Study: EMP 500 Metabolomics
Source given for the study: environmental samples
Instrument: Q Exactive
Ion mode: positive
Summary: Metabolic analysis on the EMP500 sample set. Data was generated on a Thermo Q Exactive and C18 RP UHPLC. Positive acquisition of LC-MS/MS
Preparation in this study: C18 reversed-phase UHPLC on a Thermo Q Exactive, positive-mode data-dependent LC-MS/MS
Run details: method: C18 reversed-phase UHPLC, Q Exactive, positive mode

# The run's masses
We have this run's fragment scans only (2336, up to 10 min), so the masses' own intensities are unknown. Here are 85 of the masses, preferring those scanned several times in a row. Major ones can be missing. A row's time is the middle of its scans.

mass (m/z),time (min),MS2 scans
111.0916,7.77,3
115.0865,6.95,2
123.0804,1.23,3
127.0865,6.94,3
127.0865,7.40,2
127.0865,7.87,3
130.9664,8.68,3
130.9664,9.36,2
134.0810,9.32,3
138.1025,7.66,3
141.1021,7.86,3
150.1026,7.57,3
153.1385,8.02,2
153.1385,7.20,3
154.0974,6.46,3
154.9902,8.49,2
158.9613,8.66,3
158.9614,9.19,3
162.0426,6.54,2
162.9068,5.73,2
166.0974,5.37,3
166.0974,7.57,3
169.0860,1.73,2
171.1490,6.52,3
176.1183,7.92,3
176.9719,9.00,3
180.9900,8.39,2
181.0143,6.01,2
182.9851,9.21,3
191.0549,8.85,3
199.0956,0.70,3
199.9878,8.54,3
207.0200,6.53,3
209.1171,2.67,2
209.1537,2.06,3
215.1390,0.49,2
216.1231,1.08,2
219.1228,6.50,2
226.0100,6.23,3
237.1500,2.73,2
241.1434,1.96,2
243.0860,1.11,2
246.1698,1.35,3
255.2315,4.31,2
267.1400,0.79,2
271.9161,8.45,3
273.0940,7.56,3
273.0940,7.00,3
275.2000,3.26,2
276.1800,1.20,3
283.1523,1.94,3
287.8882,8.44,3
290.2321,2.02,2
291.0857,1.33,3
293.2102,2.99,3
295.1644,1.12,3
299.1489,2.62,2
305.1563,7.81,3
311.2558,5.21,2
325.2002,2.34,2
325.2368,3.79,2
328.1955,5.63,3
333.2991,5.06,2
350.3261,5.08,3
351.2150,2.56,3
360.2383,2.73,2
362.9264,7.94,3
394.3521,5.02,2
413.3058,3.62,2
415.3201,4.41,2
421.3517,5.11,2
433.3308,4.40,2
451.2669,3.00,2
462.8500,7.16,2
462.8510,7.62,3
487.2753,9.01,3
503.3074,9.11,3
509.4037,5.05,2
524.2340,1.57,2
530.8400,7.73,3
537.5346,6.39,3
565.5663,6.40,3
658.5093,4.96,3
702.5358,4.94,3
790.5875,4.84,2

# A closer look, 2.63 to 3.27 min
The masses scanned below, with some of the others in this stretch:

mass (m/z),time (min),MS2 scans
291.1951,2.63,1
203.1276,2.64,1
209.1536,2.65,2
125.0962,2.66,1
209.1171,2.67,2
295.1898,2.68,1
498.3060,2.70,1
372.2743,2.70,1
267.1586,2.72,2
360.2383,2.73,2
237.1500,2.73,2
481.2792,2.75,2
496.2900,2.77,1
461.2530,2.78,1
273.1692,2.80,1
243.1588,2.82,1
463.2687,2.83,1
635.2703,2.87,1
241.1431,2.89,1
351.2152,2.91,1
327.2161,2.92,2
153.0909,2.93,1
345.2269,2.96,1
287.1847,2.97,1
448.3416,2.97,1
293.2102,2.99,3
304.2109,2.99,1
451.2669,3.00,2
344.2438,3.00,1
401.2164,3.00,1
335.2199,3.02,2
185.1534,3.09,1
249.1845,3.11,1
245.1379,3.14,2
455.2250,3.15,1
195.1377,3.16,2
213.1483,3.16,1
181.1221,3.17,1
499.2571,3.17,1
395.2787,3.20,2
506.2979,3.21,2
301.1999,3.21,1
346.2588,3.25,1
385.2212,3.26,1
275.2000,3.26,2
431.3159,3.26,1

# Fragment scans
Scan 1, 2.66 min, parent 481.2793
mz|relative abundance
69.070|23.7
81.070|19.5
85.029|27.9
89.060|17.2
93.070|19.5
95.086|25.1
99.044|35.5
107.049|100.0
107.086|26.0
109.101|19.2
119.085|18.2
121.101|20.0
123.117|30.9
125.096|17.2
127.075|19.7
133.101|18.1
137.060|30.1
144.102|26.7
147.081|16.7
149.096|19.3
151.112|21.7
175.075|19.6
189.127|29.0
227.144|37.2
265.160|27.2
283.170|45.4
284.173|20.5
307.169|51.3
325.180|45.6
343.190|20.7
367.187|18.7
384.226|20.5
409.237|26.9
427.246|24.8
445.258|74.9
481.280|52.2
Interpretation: C26H41O8+; most likely C26H40O8 as [M+H]+. No structure assigned. This scan alone may not settle the call.
Peak assignments: 69.070: C5H9+; 81.070: C6H9+; 85.029: C4H5O2+; 89.060: C4H9O2+; 93.070: C7H9+; 95.086: C7H11+; 99.044: C5H7O2+; 107.049: C7H7O+; 107.086: C8H11+; 109.101: C8H13+; 119.085: C9H11+; 121.101: C9H13+; 123.117: C9H15+; 125.096: C8H13O+; 127.075: C7H11O2+; 133.101: C10H13+; 137.060: C8H9O2+; 147.081: C10H11O+; 149.096: C10H13O+; 151.112: C10H15O+; 175.075: C11H11O2+; 189.127: C13H17O+; 227.144: C16H19O+; 409.237: C26H33O4+; 427.246: C26H35O5+; 445.258: C26H37O6+; 481.280: C26H41O8+ (precursor)

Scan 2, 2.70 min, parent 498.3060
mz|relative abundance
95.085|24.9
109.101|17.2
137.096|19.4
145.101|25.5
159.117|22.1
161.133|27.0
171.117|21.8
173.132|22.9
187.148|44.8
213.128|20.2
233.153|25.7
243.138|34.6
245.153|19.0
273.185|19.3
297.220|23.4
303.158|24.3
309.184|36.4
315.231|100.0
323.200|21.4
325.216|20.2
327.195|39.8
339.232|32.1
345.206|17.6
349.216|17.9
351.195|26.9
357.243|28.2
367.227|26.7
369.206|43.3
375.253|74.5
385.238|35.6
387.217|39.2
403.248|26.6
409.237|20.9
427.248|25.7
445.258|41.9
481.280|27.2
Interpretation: Comes out with scan 1, and the two masses fit one molecule, C26H40O8, as [M+H]+ there and [M+NH4]+ here. That would make the ion C26H44NO8+.
Peak assignments: 95.085: C7H11+; 109.101: C8H13+; 137.096: C9H13O+; 145.101: C11H13+; 159.117: C12H15+; 161.133: C12H17+; 171.117: C13H15+; 173.132: C13H17+; 187.148: C14H19+; 213.128: C15H17O+; 233.153: C15H21O2+; 243.138: C16H19O2+; 245.153: C16H21O2+; 273.185: C18H25O2+; 315.231: C21H31O2+; 339.232: C23H31O2+; 349.216: C24H29O2+; 351.195: C23H27O3+; 357.243: C23H33O3+; 367.227: C24H31O3+; 369.206: C23H29O4+; 375.253: C23H35O4+; 385.238: C24H33O4+; 387.217: C23H31O5+; 403.248: C24H35O5+; 409.237: C26H33O4+; 427.248: C26H35O5+; 445.258: C26H37O6+; 481.280: C26H41O8+

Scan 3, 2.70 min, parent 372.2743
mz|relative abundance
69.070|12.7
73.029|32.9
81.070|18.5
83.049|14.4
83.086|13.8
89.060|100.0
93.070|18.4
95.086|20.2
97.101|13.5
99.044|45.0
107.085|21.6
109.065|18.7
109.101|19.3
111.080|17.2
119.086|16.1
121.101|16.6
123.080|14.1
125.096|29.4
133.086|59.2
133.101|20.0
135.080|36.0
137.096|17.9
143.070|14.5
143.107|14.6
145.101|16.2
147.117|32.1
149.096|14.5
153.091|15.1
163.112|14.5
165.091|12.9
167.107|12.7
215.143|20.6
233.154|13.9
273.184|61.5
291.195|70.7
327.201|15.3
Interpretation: Tentative composition C20H38NO5+.
Peak assignments: 69.070: C5H9+; 73.029: C3H5O2+; 81.070: C6H9+; 83.049: C5H7O+; 83.086: C6H11+; 93.070: C7H9+; 95.086: C7H11+; 97.101: C7H13+; 99.044: C5H7O2+; 107.085: C8H11+; 109.065: C7H9O+; 109.101: C8H13+; 111.080: C7H11O+; 119.086: C9H11+; 121.101: C9H13+; 123.080: C8H11O+; 125.096: C8H13O+; 133.101: C10H13+; 135.080: C9H11O+; 137.096: C9H13O+; 143.070: C7H11O3+; 143.107: C8H15O2+; 145.101: C11H13+; 147.117: C11H15+; 149.096: C10H13O+; 153.091: C9H13O2+; 163.112: C11H15O+; 165.091: C10H13O2+; 167.107: C10H15O2+; 273.184: C18H25O2+; 291.195: C18H27O3+

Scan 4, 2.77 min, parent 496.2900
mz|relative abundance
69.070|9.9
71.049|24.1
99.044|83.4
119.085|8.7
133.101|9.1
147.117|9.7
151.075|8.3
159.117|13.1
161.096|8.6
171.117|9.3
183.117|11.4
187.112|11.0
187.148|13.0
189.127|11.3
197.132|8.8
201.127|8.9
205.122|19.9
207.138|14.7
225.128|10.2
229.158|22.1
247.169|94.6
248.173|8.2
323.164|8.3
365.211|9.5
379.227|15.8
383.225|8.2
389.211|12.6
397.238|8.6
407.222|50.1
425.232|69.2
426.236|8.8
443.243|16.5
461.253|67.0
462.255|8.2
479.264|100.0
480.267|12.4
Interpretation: C26H42NO8+; most likely C26H38O8 as [M+NH4]+. No structure assigned.
Peak assignments: 69.070: C5H9+; 71.049: C4H7O+; 99.044: C5H7O2+; 119.085: C9H11+; 133.101: C10H13+; 147.117: C11H15+; 151.075: C9H11O2+; 159.117: C12H15+; 161.096: C11H13O+; 171.117: C13H15+; 183.117: C14H15+; 187.112: C13H15O+; 187.148: C14H19+; 189.127: C13H17O+; 197.132: C15H17+; 201.127: C14H17O+; 205.122: C13H17O2+; 207.138: C13H19O2+; 225.128: C16H17O+; 229.158: C16H21O+; 247.169: C16H23O2+; 365.211: C24H29O3+; 379.227: C25H31O3+; 397.238: C25H33O4+; 407.222: C26H31O4+; 425.232: C26H33O5+; 443.243: C26H35O6+; 461.253: C26H37O7+; 479.264: C26H39O8+

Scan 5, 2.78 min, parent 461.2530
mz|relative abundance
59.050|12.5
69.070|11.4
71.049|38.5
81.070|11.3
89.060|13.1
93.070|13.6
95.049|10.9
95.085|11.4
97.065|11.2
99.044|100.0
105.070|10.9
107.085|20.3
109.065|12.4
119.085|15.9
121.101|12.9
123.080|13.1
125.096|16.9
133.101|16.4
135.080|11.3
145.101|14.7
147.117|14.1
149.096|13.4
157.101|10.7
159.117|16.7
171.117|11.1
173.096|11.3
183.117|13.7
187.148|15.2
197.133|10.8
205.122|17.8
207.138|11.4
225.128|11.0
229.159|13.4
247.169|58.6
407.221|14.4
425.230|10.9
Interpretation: Appears at about the same time as scan 4, and together they fit one molecule, C26H38O8, as [M+NH4]+ there and [M+H-H2O]+ here. So this ion is probably C26H37O7+.
Peak assignments: 59.050: C3H7O+; 69.070: C5H9+; 71.049: C4H7O+; 81.070: C6H9+; 93.070: C7H9+; 95.049: C6H7O+; 95.085: C7H11+; 97.065: C6H9O+; 99.044: C5H7O2+; 105.070: C8H9+; 107.085: C8H11+; 109.065: C7H9O+; 119.085: C9H11+; 121.101: C9H13+; 123.080: C8H11O+; 125.096: C8H13O+; 133.101: C10H13+; 135.080: C9H11O+; 145.101: C11H13+; 147.117: C11H15+; 149.096: C10H13O+; 157.101: C12H13+; 159.117: C12H15+; 171.117: C13H15+; 173.096: C12H13O+; 183.117: C14H15+; 187.148: C14H19+; 197.133: C15H17+; 205.122: C13H17O2+; 207.138: C13H19O2+; 225.128: C16H17O+; 229.159: C16H21O+; 247.169: C16H23O2+; 407.221: C26H31O4+; 425.230: C26H33O5+

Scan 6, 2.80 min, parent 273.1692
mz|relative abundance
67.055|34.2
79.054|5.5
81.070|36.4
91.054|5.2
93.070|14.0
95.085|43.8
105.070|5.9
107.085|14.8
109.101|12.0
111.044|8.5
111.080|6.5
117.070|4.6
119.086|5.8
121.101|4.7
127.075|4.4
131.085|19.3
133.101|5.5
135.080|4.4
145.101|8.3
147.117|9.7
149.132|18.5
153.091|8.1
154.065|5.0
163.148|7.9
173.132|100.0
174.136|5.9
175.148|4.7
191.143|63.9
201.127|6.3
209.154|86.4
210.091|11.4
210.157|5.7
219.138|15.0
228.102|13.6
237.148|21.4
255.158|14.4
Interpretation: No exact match. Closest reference: a known compound, O=C(O)CCCCCCCCCCC(=O)CCCCC(=O)O ([M+H]+ 315.2166), shifted by -42.0470 (-C3H6). Likely C14H24O5, observed as [M+H]+. The link is tentative.
Peak assignments: 67.055: C5H7+; 79.054: C6H7+; 81.070: C6H9+; 91.054: C7H7+; 93.070: C7H9+; 95.085: C7H11+; 105.070: C8H9+; 107.085: C8H11+; 109.101: C8H13+; 111.080: C7H11O+; 117.070: C9H9+; 119.086: C9H11+; 121.101: C9H13+; 127.075: C7H11O2+; 131.085: C10H11+; 133.101: C10H13+; 135.080: C9H11O+; 145.101: C11H13+; 147.117: C11H15+; 149.132: C11H17+; 153.091: C9H13O2+; 173.132: C13H17+; 175.148: C13H19+; 191.143: C13H19O+; 201.127: C14H17O+; 209.154: C13H21O2+; 219.138: C14H19O2+; 237.148: C14H21O3+; 255.158: C14H23O4+

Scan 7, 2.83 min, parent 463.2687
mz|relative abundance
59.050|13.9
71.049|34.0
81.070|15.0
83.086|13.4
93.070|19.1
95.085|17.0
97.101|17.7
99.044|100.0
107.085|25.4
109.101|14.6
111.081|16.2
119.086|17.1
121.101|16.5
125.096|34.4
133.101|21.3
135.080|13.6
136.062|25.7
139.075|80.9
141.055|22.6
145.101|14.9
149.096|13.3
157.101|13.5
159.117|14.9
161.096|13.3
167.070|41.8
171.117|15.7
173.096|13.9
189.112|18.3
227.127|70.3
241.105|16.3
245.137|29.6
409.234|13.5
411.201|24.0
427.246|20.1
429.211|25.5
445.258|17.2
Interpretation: Comes out with scan 1, and together they fit one molecule, C26H40O8, as [M+H]+ there and [M+H-H2O]+ here. The ion is then C26H39O7+.
Peak assignments: 59.050: C3H7O+; 71.049: C4H7O+; 81.070: C6H9+; 83.086: C6H11+; 93.070: C7H9+; 95.085: C7H11+; 97.101: C7H13+; 99.044: C5H7O2+; 107.085: C8H11+; 109.101: C8H13+; 111.081: C7H11O+; 119.086: C9H11+; 121.101: C9H13+; 125.096: C8H13O+; 133.101: C10H13+; 135.080: C9H11O+; 139.075: C8H11O2+; 141.055: C7H9O3+; 145.101: C11H13+; 149.096: C10H13O+; 157.101: C12H13+; 159.117: C12H15+; 161.096: C11H13O+; 167.070: C9H11O3+; 171.117: C13H15+; 173.096: C12H13O+; 189.112: C9H17O4+; 227.127: C12H19O4+; 245.137: C12H21O5+; 427.246: C26H35O5+; 445.258: C26H37O6+

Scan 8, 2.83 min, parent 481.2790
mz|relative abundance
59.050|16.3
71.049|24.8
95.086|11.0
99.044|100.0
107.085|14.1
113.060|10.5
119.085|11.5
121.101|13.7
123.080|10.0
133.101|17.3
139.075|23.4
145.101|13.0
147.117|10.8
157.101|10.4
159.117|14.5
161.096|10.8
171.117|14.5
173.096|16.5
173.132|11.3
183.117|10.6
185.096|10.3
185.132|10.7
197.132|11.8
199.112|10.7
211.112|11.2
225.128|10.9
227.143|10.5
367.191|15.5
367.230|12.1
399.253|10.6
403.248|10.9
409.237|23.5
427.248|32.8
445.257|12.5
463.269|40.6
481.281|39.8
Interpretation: C26H41O8+; most likely C26H40O8 as [M+H]+. No structure assigned.
Peak assignments: 59.050: C3H7O+; 71.049: C4H7O+; 95.086: C7H11+; 99.044: C5H7O2+; 107.085: C8H11+; 113.060: C6H9O2+; 119.085: C9H11+; 121.101: C9H13+; 123.080: C8H11O+; 133.101: C10H13+; 139.075: C8H11O2+; 145.101: C11H13+; 147.117: C11H15+; 157.101: C12H13+; 159.117: C12H15+; 161.096: C11H13O+; 171.117: C13H15+; 173.096: C12H13O+; 173.132: C13H17+; 183.117: C14H15+; 185.096: C13H13O+; 185.132: C14H17+; 197.132: C15H17+; 199.112: C14H15O+; 211.112: C15H15O+; 225.128: C16H17O+; 227.143: C16H19O+; 367.191: C23H27O4+; 399.253: C25H35O4+; 403.248: C24H35O5+; 409.237: C26H33O4+; 427.248: C26H35O5+; 445.257: C26H37O6+; 463.269: C26H39O7+; 481.281: C26H41O8+ (precursor)

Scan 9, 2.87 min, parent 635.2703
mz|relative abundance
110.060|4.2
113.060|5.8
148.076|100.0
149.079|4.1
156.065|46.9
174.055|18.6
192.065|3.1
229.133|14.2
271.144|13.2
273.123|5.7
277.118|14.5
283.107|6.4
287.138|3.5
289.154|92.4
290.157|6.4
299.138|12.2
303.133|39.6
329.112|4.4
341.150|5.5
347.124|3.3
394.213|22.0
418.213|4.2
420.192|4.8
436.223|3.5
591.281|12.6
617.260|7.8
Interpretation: C33H39N4O9+; most likely C33H38N4O9 as [M+H]+. No structure assigned. Likely class: Tetrapyrroles and derivatives.
Peak assignments: 110.060: C6H8NO+; 113.060: C6H9O2+; 148.076: C9H10NO+; 156.065: C7H10NO3+; 174.055: C10H8NO2+; 229.133: C14H17N2O+; 271.144: C16H19N2O2+; 273.123: C15H17N2O3+; 277.118: C14H17N2O4+; 283.107: C16H15N2O3+; 289.154: C16H21N2O3+; 299.138: C17H19N2O3+; 303.133: C16H19N2O4+; 329.112: C17H17N2O5+; 341.150: C19H21N2O4+; 394.213: C23H28N3O3+; 418.213: C25H28N3O3+; 420.192: C24H26N3O4+; 591.281: C32H39N4O7+; 617.260: C33H37N4O8+

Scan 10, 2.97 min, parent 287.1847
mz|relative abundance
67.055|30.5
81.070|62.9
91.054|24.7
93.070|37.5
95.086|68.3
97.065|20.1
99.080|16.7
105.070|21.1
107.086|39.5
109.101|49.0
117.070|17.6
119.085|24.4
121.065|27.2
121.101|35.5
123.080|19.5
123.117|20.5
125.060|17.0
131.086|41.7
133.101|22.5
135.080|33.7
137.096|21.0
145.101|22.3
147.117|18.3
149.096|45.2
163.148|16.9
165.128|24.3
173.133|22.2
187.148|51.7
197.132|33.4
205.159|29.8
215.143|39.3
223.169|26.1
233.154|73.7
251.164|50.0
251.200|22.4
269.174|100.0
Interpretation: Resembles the [M+H]+ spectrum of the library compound (O=C(O)CCCCCCCCCCC(=O)CCCCC(=O)O, m/z 315.2166); the precursor differs by -C2H4. So [M+H]+ of C15H26O5. The link is tentative.
Peak assignments: 67.055: C5H7+; 81.070: C6H9+; 91.054: C7H7+; 93.070: C7H9+; 95.086: C7H11+; 97.065: C6H9O+; 105.070: C8H9+; 107.086: C8H11+; 109.101: C8H13+; 117.070: C9H9+; 119.085: C9H11+; 121.101: C9H13+; 123.080: C8H11O+; 123.117: C9H15+; 131.086: C10H11+; 133.101: C10H13+; 135.080: C9H11O+; 137.096: C9H13O+; 145.101: C11H13+; 147.117: C11H15+; 149.096: C10H13O+; 173.133: C13H17+; 187.148: C14H19+; 197.132: C15H17+; 205.159: C14H21O+; 215.143: C15H19O+; 223.169: C14H23O2+; 233.154: C15H21O2+; 251.164: C15H23O3+; 269.174: C15H25O4+

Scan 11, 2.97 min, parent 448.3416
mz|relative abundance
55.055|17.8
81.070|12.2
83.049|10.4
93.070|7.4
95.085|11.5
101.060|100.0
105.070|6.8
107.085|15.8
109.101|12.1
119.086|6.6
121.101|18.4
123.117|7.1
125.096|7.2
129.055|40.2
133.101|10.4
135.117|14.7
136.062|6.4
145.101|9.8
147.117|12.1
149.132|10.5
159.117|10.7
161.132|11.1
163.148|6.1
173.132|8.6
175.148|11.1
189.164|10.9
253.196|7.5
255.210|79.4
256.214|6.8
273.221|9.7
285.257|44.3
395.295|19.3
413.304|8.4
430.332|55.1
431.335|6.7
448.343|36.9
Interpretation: Tentative composition C27H46NO4+.
Peak assignments: 55.055: C4H7+; 81.070: C6H9+; 83.049: C5H7O+; 93.070: C7H9+; 95.085: C7H11+; 101.060: C5H9O2+; 105.070: C8H9+; 107.085: C8H11+; 109.101: C8H13+; 119.086: C9H11+; 121.101: C9H13+; 123.117: C9H15+; 125.096: C8H13O+; 129.055: C6H9O3+; 133.101: C10H13+; 135.117: C10H15+; 145.101: C11H13+; 147.117: C11H15+; 149.132: C11H17+; 159.117: C12H15+; 161.132: C12H17+; 163.148: C12H19+; 173.132: C13H17+; 175.148: C13H19+; 189.164: C14H21+; 255.210: C19H27+; 273.221: C19H29O+; 285.257: C21H33+; 395.295: C27H39O2+; 413.304: C27H41O3+; 430.332: C27H44NO3+; 448.343: C27H46NO4+ (precursor)

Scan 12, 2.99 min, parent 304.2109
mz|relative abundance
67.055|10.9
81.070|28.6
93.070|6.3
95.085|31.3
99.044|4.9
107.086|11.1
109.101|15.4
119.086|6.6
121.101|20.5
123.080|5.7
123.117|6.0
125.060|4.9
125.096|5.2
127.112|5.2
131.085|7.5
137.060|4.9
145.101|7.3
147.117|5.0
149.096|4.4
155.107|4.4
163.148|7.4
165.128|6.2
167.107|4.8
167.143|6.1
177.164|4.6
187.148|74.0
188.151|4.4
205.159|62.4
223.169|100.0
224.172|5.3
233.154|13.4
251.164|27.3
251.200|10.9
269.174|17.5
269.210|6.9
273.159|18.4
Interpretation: Comes out with scan 10, and together they fit one molecule, C15H26O5, as [M+H]+ there and [M+NH4]+ here. The ion is then C15H30NO5+.
Peak assignments: 67.055: C5H7+; 81.070: C6H9+; 93.070: C7H9+; 95.085: C7H11+; 99.044: C5H7O2+; 107.086: C8H11+; 109.101: C8H13+; 119.086: C9H11+; 121.101: C9H13+; 123.080: C8H11O+; 123.117: C9H15+; 125.060: C7H9O2+; 125.096: C8H13O+; 127.112: C8H15O+; 131.085: C10H11+; 137.060: C8H9O2+; 145.101: C11H13+; 147.117: C11H15+; 149.096: C10H13O+; 155.107: C9H15O2+; 163.148: C12H19+; 165.128: C11H17O+; 167.107: C10H15O2+; 167.143: C11H19O+; 177.164: C13H21+; 187.148: C14H19+; 205.159: C14H21O+; 223.169: C14H23O2+; 233.154: C15H21O2+; 251.164: C15H23O3+; 269.174: C15H25O4+

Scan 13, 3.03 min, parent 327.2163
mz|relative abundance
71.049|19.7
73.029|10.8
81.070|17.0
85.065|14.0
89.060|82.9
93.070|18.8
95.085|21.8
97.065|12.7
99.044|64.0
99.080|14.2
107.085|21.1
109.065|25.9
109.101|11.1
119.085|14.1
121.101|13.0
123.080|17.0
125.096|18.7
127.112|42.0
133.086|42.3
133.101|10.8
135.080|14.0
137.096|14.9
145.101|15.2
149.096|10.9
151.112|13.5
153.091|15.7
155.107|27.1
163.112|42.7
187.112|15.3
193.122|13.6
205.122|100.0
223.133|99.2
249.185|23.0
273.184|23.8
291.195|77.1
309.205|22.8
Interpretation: C18H31O5+; most likely C18H30O5 as [M+H]+. No structure assigned.
Peak assignments: 71.049: C4H7O+; 73.029: C3H5O2+; 81.070: C6H9+; 85.065: C5H9O+; 93.070: C7H9+; 95.085: C7H11+; 97.065: C6H9O+; 99.044: C5H7O2+; 99.080: C6H11O+; 107.085: C8H11+; 109.065: C7H9O+; 109.101: C8H13+; 119.085: C9H11+; 121.101: C9H13+; 123.080: C8H11O+; 125.096: C8H13O+; 127.112: C8H15O+; 133.101: C10H13+; 135.080: C9H11O+; 137.096: C9H13O+; 145.101: C11H13+; 149.096: C10H13O+; 151.112: C10H15O+; 153.091: C9H13O2+; 155.107: C9H15O2+; 163.112: C11H15O+; 193.122: C12H17O2+; 223.133: C13H19O3+; 249.185: C16H25O2+; 273.184: C18H25O2+; 291.195: C18H27O3+; 309.205: C18H29O4+

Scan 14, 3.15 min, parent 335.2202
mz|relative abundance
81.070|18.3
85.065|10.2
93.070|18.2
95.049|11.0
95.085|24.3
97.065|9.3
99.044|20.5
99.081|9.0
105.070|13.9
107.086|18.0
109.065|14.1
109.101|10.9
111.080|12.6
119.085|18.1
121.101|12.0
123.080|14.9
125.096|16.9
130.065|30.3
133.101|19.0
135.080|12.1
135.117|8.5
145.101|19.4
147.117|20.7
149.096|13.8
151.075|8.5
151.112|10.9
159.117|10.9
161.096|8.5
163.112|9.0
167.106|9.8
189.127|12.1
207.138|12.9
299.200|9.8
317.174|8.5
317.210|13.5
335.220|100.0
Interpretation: C20H31O4+; most likely C20H30O4 as [M+H]+. No structure assigned.
Peak assignments: 81.070: C6H9+; 85.065: C5H9O+; 93.070: C7H9+; 95.049: C6H7O+; 95.085: C7H11+; 97.065: C6H9O+; 99.044: C5H7O2+; 99.081: C6H11O+; 105.070: C8H9+; 107.086: C8H11+; 109.065: C7H9O+; 109.101: C8H13+; 111.080: C7H11O+; 119.085: C9H11+; 121.101: C9H13+; 123.080: C8H11O+; 125.096: C8H13O+; 133.101: C10H13+; 135.080: C9H11O+; 135.117: C10H15+; 145.101: C11H13+; 147.117: C11H15+; 149.096: C10H13O+; 151.075: C9H11O2+; 151.112: C10H15O+; 159.117: C12H15+; 161.096: C11H13O+; 163.112: C11H15O+; 167.106: C10H15O2+; 189.127: C13H17O+; 207.138: C13H19O2+; 299.200: C20H27O2+; 317.210: C20H29O3+; 335.220: C20H31O4+ (precursor)

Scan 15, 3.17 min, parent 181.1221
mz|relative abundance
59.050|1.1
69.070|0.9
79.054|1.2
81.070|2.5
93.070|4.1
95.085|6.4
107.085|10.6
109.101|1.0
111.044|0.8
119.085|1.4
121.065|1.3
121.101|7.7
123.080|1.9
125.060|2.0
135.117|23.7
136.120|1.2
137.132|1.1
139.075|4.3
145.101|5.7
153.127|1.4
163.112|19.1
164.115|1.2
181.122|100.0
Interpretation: Level 2: Dihydroactinidiolide | C11H16O2 | [M+H]+ | C12(C)CCCC(C)(C)C1=CC(=O)O2. Class: Organoheterocyclic compounds / Benzofurans.
Peak assignments: 59.050: C3H7O+; 69.070: C5H9+; 79.054: C6H7+; 81.070: C6H9+; 93.070: C7H9+; 95.085: C7H11+; 107.085: C8H11+; 109.101: C8H13+; 111.044: C6H7O2+; 119.085: C9H11+; 121.065: C8H9O+; 121.101: C9H13+; 123.080: C8H11O+; 125.060: C7H9O2+; 135.117: C10H15+; 137.132: C10H17+; 139.075: C8H11O2+; 145.101: C11H13+; 153.127: C10H17O+; 163.112: C11H15O+; 181.122: C11H17O2+ (precursor)

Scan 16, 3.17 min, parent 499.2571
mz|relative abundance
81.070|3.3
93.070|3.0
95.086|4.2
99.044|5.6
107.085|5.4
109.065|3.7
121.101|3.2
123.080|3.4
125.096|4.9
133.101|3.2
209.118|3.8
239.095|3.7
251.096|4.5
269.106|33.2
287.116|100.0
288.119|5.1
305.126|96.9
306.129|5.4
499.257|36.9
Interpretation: Low-mass fragments fit 107.085 C8H11+. Formula candidates: C22H45O8P2+ 0.14. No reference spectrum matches.

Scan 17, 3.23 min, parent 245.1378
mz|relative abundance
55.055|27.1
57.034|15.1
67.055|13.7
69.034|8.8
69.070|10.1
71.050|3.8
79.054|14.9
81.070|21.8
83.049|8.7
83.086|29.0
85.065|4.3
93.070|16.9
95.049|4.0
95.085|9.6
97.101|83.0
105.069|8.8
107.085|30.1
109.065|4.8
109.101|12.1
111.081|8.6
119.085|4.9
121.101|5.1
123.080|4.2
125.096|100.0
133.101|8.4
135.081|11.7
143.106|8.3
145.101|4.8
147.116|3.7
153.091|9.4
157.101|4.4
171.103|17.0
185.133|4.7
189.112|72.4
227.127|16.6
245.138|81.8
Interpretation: Composition C12H21O5+; not identified further.
Peak assignments: 55.055: C4H7+; 57.034: C3H5O+; 67.055: C5H7+; 69.034: C4H5O+; 69.070: C5H9+; 79.054: C6H7+; 81.070: C6H9+; 83.049: C5H7O+; 83.086: C6H11+; 85.065: C5H9O+; 93.070: C7H9+; 95.049: C6H7O+; 95.085: C7H11+; 97.101: C7H13+; 105.069: C8H9+; 107.085: C8H11+; 109.065: C7H9O+; 109.101: C8H13+; 111.081: C7H11O+; 119.085: C9H11+; 121.101: C9H13+; 123.080: C8H11O+; 125.096: C8H13O+; 133.101: C10H13+; 135.081: C9H11O+; 143.106: C8H15O2+; 145.101: C11H13+; 153.091: C9H13O2+; 171.103: C9H15O3+; 189.112: C9H17O4+; 227.127: C12H19O4+; 245.138: C12H21O5+ (precursor)

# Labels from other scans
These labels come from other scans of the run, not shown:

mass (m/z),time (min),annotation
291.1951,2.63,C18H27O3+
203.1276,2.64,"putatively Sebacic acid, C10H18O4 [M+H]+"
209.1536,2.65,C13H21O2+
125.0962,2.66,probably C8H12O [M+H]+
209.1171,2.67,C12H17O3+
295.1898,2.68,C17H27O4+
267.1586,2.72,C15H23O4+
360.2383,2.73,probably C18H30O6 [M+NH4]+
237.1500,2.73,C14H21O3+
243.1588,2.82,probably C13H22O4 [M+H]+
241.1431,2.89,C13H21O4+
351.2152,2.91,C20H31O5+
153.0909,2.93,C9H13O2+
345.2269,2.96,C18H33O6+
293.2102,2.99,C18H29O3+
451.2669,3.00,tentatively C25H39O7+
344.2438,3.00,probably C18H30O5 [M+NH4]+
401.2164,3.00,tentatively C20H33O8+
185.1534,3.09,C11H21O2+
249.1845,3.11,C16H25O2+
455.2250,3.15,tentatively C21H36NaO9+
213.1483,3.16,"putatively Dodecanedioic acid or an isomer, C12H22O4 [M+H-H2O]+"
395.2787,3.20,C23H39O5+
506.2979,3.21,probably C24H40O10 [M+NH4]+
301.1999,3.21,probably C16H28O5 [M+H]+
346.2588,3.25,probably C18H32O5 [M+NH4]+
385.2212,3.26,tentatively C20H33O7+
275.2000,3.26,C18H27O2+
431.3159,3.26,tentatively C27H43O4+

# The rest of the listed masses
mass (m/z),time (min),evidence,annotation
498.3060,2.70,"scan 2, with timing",probably [M+NH4]+ of the molecule that gives 481.2792 (C26H40O8)
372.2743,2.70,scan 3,tentatively C20H38NO5+
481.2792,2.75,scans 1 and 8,probably C26H40O8 [M+H]+
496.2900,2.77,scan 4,probably C26H38O8 [M+NH4]+
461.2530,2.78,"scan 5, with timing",probably [M+H-H2O]+ of the molecule that gives 496.2900 (C26H38O8)
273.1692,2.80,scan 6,probably C14H24O5 [M+H]+
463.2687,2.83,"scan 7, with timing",probably [M+H-H2O]+ of the molecule that gives 481.2792 (C26H40O8)
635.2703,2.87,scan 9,probably C33H38N4O9 [M+H]+
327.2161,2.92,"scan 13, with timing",probably [M+H]+ of the molecule that gives 344.2438 (C18H30O5)
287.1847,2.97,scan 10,probably C15H26O5 [M+H]+
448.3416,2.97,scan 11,tentatively C27H46NO4+
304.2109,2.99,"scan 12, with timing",probably [M+NH4]+ of the molecule that gives 287.1847 (C15H26O5)
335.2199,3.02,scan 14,probably C20H30O4 [M+H]+
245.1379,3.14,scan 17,C12H21O5+
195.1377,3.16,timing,probably [M+H-2H2O]+ of the molecule that gives 213.1483 (putatively Dodecanedioic acid or an isomer)
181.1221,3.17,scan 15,"putatively Dihydroactinidiolide, C11H16O2 [M+H]+"
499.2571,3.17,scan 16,unlabelled

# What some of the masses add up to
- At 2.75 min, 3 masses probably come from one molecule, C26H40O8: 481.2792 [M+H]+, 498.3060 [M+NH4]+ and 463.2687 [M+H-H2O]+.
- At 2.77 min, 2 masses probably come from one molecule, C26H38O8: 496.2900 [M+NH4]+ and 461.2530 [M+H-H2O]+.
- At 2.97 min, 2 masses probably come from one molecule, C15H26O5: 287.1847 [M+H]+ and 304.2109 [M+NH4]+.
- At 3.00 min, 2 masses probably come from one molecule, C18H30O5: 344.2438 [M+NH4]+ and 327.2161 [M+H]+.
- At 3.16 min, 2 masses probably come from one molecule, putatively Dodecanedioic acid or an isomer (C12H22O4): 213.1483 [M+H-H2O]+ and 195.1377 [M+H-2H2O]+.